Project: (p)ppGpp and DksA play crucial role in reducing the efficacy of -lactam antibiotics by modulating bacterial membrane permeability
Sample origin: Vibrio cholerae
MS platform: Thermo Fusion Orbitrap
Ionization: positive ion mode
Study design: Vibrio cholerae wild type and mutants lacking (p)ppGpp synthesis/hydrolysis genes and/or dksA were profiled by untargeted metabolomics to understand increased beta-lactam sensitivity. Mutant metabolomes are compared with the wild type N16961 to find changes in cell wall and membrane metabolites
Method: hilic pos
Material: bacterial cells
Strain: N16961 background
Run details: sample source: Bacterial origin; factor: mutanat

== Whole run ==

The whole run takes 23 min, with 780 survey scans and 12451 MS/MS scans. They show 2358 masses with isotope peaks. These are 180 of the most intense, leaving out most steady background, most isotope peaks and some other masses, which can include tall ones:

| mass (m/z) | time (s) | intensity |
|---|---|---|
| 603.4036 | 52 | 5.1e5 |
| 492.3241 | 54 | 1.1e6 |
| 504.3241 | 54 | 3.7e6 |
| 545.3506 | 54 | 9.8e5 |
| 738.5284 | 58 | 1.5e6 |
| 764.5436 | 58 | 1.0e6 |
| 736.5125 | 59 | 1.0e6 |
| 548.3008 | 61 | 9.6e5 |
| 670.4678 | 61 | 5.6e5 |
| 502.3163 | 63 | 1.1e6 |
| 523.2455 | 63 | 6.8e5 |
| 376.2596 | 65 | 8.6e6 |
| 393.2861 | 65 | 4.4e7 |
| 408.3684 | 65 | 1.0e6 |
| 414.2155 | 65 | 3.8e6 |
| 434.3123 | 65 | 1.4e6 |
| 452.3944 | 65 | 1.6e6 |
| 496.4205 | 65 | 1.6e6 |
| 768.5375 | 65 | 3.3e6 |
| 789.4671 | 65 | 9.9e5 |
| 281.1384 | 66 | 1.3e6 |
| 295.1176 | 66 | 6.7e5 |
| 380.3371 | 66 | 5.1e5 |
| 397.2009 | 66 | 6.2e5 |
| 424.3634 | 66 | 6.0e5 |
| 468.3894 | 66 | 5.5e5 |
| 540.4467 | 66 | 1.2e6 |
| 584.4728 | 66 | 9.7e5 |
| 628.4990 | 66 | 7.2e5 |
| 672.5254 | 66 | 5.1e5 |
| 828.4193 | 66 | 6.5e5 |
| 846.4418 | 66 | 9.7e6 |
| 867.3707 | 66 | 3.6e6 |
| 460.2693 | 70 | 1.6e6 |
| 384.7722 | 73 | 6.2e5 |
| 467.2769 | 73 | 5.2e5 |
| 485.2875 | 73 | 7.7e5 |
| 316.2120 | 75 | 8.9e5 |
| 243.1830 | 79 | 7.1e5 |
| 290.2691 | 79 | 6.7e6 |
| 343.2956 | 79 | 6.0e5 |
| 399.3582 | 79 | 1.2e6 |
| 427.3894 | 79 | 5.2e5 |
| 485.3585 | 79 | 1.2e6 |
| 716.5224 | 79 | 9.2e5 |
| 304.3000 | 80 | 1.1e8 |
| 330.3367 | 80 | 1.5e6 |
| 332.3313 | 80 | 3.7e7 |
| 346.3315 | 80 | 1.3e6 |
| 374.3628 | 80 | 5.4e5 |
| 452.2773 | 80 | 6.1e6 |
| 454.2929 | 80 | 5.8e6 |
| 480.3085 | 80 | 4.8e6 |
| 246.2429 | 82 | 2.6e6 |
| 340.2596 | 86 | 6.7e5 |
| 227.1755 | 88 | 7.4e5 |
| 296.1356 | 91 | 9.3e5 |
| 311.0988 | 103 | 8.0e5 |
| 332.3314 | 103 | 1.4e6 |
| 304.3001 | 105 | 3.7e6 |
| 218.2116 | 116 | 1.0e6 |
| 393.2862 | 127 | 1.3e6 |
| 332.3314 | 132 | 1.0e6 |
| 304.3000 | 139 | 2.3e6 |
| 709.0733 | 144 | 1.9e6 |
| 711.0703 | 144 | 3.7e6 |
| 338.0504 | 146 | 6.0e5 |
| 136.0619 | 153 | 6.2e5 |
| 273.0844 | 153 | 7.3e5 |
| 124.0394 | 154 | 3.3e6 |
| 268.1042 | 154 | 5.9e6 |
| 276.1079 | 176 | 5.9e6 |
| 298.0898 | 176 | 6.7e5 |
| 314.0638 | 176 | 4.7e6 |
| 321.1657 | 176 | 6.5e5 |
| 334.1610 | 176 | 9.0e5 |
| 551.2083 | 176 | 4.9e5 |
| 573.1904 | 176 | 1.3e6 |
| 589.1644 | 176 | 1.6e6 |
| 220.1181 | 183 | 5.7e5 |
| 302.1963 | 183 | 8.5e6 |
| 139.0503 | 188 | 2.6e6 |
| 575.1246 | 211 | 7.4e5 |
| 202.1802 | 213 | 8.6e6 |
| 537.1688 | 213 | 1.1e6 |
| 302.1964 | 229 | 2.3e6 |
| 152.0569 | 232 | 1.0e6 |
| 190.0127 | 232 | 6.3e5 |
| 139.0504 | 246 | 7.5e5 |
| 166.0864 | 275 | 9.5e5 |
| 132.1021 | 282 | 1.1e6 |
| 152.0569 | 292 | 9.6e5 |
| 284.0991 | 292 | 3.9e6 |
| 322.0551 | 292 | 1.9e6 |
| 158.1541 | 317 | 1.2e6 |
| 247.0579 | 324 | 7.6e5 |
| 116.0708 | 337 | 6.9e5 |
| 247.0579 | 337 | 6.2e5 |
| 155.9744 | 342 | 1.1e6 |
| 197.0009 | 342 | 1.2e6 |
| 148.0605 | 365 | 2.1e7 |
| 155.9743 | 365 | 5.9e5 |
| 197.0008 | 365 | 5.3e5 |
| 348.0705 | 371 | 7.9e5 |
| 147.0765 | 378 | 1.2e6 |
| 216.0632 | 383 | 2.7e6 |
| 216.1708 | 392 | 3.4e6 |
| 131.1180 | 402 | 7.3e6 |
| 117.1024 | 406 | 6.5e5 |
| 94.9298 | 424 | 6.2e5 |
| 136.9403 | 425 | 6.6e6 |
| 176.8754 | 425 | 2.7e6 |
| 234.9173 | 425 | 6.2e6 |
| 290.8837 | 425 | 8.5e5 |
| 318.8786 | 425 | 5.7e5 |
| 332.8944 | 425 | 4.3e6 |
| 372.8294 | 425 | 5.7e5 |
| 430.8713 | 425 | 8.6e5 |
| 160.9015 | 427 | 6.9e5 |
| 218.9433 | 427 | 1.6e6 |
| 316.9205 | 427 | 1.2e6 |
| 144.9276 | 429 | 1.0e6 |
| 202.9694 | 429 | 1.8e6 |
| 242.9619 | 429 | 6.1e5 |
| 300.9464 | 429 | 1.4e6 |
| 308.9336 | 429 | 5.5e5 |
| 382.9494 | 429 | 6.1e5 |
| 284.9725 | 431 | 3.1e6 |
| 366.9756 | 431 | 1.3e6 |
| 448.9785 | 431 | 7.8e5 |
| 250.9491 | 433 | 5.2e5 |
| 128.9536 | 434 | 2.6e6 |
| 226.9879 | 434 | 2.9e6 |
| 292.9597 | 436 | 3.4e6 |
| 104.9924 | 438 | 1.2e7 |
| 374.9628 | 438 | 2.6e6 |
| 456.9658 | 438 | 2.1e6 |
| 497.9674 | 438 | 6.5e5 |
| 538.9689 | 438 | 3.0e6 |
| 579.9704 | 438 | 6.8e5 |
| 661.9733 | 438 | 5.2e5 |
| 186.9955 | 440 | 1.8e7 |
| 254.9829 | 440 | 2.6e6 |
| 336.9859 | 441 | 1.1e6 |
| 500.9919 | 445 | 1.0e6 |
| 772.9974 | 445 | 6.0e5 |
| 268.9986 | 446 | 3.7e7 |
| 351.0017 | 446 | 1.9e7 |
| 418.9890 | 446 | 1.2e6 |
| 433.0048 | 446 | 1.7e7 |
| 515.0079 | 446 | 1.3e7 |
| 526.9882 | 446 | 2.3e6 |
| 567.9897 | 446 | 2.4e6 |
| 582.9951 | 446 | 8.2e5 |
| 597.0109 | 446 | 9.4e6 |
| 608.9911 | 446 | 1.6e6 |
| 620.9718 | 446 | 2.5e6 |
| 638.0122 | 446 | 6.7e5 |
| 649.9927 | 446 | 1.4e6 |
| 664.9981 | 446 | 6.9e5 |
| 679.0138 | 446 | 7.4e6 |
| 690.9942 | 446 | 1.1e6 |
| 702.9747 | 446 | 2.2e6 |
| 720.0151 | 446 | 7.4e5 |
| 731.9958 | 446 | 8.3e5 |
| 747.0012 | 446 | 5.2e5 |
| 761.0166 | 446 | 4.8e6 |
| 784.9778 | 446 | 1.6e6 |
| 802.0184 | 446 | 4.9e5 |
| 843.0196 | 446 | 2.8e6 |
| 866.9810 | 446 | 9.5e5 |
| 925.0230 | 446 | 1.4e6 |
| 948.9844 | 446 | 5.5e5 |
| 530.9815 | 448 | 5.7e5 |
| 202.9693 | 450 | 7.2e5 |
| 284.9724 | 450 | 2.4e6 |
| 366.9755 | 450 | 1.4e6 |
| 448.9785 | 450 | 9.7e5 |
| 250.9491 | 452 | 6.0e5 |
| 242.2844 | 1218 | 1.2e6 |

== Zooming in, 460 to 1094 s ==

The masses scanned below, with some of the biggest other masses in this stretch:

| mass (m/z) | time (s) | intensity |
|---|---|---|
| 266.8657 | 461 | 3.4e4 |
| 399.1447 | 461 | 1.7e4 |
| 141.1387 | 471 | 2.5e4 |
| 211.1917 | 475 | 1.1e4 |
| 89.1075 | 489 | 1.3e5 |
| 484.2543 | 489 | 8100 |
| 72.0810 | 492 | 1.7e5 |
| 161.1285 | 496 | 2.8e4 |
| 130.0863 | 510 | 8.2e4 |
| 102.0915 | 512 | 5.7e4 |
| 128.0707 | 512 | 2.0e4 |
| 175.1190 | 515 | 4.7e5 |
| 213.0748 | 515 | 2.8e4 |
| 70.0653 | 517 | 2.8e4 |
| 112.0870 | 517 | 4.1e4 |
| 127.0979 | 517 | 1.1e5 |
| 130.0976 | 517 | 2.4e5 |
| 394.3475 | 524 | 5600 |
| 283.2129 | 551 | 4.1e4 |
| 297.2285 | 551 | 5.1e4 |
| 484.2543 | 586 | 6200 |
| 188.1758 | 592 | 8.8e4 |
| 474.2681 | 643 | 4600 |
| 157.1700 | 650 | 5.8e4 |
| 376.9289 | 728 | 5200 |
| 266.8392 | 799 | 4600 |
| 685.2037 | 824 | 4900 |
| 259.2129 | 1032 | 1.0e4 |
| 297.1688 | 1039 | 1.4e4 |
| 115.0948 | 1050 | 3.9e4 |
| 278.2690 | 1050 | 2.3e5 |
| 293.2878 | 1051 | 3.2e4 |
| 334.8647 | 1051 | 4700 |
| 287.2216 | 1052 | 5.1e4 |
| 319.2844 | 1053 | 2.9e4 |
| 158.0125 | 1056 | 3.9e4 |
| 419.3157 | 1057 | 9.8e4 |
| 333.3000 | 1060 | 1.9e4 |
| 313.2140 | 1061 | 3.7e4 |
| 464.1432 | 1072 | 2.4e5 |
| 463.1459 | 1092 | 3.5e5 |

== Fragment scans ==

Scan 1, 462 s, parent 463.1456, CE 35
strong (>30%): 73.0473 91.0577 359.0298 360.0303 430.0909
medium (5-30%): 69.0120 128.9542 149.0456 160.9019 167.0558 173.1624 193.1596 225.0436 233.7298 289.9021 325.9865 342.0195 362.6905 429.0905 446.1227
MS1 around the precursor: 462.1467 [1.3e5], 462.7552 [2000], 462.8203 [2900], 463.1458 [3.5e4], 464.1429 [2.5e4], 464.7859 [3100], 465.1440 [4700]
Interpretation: Likely siloxane background ion.

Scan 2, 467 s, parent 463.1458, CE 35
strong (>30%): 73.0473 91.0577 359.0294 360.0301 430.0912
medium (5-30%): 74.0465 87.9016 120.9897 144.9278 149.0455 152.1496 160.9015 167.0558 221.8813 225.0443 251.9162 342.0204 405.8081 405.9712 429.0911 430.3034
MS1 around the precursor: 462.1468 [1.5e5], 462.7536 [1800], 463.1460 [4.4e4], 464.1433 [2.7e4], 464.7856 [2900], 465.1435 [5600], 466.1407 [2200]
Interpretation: Likely siloxane background ion.

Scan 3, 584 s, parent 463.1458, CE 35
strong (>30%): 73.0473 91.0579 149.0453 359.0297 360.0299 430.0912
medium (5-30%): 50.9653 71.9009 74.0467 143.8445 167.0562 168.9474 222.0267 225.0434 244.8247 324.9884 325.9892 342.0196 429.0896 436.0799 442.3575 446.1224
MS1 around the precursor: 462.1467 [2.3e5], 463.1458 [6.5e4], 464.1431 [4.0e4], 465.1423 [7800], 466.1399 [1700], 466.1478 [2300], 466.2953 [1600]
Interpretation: Likely siloxane background ion.

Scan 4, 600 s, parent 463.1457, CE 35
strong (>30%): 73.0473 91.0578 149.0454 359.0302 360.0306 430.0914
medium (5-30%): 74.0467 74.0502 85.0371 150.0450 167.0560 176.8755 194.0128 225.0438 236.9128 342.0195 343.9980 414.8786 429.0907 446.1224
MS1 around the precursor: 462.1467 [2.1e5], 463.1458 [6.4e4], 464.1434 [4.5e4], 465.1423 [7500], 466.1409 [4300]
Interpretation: Likely siloxane background ion.

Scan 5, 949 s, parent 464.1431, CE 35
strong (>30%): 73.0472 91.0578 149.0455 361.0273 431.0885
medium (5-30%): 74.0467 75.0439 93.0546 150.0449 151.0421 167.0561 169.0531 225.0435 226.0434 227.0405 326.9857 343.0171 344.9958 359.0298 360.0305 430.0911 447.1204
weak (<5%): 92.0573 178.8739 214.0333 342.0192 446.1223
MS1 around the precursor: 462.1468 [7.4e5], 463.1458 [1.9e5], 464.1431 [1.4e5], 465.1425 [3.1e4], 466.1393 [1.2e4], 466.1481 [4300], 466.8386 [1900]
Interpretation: Not annotated.

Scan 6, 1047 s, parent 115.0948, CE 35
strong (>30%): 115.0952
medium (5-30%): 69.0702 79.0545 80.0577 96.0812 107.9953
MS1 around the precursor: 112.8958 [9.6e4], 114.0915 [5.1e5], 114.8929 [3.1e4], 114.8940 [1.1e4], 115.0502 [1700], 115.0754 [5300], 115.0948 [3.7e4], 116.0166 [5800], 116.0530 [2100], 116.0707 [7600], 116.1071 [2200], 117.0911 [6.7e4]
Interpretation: [M+H]+ of C6H11NO; best candidate, uncertain: Caprolactam, OC1=NCCCCC1. What was isolated is the M+1 isotope of that ion. The spectrum may be mixed.

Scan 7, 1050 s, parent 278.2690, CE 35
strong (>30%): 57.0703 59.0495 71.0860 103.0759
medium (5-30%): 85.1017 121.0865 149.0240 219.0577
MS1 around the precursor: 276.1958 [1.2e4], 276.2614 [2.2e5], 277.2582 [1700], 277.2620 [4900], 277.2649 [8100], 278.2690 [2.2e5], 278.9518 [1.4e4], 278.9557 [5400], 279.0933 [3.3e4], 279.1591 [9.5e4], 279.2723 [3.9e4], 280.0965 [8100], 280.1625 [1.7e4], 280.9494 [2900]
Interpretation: [M+NH4]+ of C15H32O3; a weak lead is 1-[2-(2-methoxyethoxy)ethoxy]decane, CCCCCCCCCCOCCOCCOC or something close to it.
Peak formulas, by exact mass:
  57.0703 C4H9+
  59.0495 C3H7O+
  71.0860 C5H11+
  85.1017 C6H13+
  103.0759 C5H11O2+
  121.0865 C5H13O3+ loss of C10H23N

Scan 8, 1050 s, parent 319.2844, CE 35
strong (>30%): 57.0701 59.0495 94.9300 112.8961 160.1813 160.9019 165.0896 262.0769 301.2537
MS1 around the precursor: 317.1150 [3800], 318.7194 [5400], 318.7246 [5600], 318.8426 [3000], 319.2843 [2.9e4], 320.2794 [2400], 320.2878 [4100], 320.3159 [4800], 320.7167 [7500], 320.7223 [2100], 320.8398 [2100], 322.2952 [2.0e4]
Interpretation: Ion formula probably C18H39O4+. This ion alone may not settle the call. Some main peaks are unassigned, so the spectrum may be mixed.

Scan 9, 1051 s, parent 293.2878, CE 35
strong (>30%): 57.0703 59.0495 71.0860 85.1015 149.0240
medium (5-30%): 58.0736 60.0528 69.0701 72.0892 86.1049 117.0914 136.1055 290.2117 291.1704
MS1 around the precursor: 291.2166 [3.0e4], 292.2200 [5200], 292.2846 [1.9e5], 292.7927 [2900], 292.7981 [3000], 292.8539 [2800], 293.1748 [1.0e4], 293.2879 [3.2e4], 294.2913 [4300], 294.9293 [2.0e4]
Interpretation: Likely formula C16H34O3 ([M+NH4]+, ion C16H38NO3+). What was isolated is the M+1 isotope of that ion.

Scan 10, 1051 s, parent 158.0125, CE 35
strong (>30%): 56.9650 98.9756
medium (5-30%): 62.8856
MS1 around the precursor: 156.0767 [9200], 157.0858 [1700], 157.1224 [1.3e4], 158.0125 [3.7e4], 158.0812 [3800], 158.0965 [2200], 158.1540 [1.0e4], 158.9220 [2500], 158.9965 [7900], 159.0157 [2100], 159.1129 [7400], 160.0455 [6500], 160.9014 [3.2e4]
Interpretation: Reads as calcium adduct ion (CaC4H8NO3+). A better scan would help confirm this.

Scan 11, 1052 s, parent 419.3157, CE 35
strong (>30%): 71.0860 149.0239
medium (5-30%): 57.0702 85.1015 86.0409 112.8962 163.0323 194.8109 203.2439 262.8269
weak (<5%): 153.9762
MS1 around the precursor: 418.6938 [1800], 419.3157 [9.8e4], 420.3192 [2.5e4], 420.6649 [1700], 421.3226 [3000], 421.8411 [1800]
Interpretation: Candidate ion formulas, none certain: C26H43O4+ 0.84. Under C26H43O4+: assigned ions: 149.0239 C8H5O3+, 85.1015 C6H13+, 71.0860 C5H11+, 57.0702 C4H9+.

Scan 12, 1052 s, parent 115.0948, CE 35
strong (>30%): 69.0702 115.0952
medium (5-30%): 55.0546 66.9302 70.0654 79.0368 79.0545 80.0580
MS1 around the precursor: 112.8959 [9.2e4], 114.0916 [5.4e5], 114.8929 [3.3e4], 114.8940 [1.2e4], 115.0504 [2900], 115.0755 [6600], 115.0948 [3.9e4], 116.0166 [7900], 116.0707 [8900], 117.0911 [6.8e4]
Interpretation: [M+H]+ of C6H11NO; best candidate, uncertain: Caprolactam, OC1=NCCCCC1. What was isolated is the M+1 isotope of that ion. The spectrum may be mixed.

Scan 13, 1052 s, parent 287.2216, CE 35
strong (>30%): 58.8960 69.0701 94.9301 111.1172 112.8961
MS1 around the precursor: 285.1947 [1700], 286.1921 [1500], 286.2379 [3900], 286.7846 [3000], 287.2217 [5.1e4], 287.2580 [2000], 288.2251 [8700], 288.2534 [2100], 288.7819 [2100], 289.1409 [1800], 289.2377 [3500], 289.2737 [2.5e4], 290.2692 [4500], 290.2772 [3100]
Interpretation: Likely 2,2,4-Trimethyl-1,3-pentadienol diisobutyrate, CC(C)C(=O)OCC(C)(C)C(OC(=O)C(C)C)C(C)C (C16H30O4, [M+H]+).
Peak formulas, by exact mass:
  69.0701 C5H9+
  111.1172 C8H15+ loss of C8H16O4
Candidates for C16H30O4 [M+H]+, with the chance of each:
  2,2,4-Trimethyl-1,3-pentadienol diisobutyrate, CC(C)C(=O)OCC(C)(C)C(OC(=O)C(C)C)C(C)C: 0.88
  something else: 0.12

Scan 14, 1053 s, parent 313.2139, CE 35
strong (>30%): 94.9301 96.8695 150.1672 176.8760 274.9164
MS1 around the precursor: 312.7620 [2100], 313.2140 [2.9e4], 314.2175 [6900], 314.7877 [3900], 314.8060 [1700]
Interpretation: Composition C16H34KO3+; not identified further. This ion alone may not settle the call. Some main peaks are unassigned, so the spectrum may be mixed.

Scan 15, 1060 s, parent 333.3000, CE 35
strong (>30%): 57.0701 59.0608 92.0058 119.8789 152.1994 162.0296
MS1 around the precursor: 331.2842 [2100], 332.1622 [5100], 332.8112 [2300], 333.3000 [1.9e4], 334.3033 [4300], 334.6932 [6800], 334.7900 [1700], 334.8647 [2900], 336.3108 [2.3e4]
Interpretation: Ion formula probably C19H41O4+. A better scan would help confirm this. Some main peaks are unassigned, so the spectrum may be mixed.

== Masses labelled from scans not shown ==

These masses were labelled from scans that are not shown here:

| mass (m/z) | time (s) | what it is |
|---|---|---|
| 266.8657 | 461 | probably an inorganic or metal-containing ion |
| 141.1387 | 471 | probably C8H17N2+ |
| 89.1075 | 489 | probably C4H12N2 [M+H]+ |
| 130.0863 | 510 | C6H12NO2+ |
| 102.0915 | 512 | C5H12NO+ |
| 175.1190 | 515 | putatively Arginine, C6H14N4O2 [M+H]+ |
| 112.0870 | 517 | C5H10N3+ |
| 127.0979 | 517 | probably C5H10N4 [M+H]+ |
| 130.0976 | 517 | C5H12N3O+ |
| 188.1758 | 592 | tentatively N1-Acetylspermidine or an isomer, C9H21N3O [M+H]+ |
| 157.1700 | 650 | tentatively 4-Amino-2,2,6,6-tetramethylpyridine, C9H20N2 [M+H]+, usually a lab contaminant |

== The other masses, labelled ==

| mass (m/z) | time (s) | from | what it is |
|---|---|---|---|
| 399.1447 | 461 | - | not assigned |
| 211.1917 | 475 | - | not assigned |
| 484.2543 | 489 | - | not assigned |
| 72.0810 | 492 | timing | probably [M+H-NH3]+ of the molecule that gives 89.1075 (C4H12N2) |
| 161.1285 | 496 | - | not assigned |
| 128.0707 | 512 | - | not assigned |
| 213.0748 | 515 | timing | probably [M+K]+ of the molecule that gives 175.1190 (putatively Arginine) |
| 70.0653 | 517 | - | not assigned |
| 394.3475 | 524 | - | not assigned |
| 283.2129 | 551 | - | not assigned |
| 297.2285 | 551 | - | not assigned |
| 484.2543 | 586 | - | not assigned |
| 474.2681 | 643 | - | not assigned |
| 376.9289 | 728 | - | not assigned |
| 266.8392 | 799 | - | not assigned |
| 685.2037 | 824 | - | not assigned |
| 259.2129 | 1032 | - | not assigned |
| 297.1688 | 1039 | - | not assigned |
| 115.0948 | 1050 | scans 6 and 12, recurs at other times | perhaps an isotope peak of C6H12NO+ (perhaps background, or a peak's tail) |
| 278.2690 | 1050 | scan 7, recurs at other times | tentatively 1-[2-(2-methoxyethoxy)ethoxy]decane or an isomer, C15H32O3 [M+NH4]+, usually a lab contaminant (perhaps background, or a peak's tail) |
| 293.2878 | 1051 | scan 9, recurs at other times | perhaps an isotope peak of C16H38NO3+ (perhaps background, or a peak's tail) |
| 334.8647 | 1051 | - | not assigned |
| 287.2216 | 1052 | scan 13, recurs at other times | likely 2,2,4-Trimethyl-1,3-pentadienol diisobutyrate, C16H30O4 [M+H]+, usually a lab contaminant (perhaps background, or a peak's tail) |
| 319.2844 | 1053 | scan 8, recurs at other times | tentatively C18H39O4+ (the spectrum may be mixed) (perhaps background, or a peak's tail) |
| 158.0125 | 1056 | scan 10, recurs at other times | probably a calcium adduct ion (perhaps background, or a peak's tail) |
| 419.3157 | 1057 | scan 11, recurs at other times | not assigned (perhaps background, or a peak's tail) |
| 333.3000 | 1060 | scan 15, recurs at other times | tentatively C19H41O4+ (the spectrum may be mixed) (perhaps background, or a peak's tail) |
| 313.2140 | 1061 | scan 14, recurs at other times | probably C16H34KO3+ (the spectrum may be mixed) (perhaps background, or a peak's tail) |
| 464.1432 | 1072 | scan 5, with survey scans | probably an isotope peak of 462.1469 |
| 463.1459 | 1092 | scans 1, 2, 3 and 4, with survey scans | probably an isotope peak of 462.1469 |

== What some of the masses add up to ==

- At 489 s, 2 masses probably come from one molecule, C4H12N2: 89.1075 [M+H]+ and 72.0810 [M+H-NH3]+.
- At 515 s, 2 masses probably come from one molecule, putatively Arginine (C6H14N4O2): 175.1190 [M+H]+ and 213.0748 [M+K]+.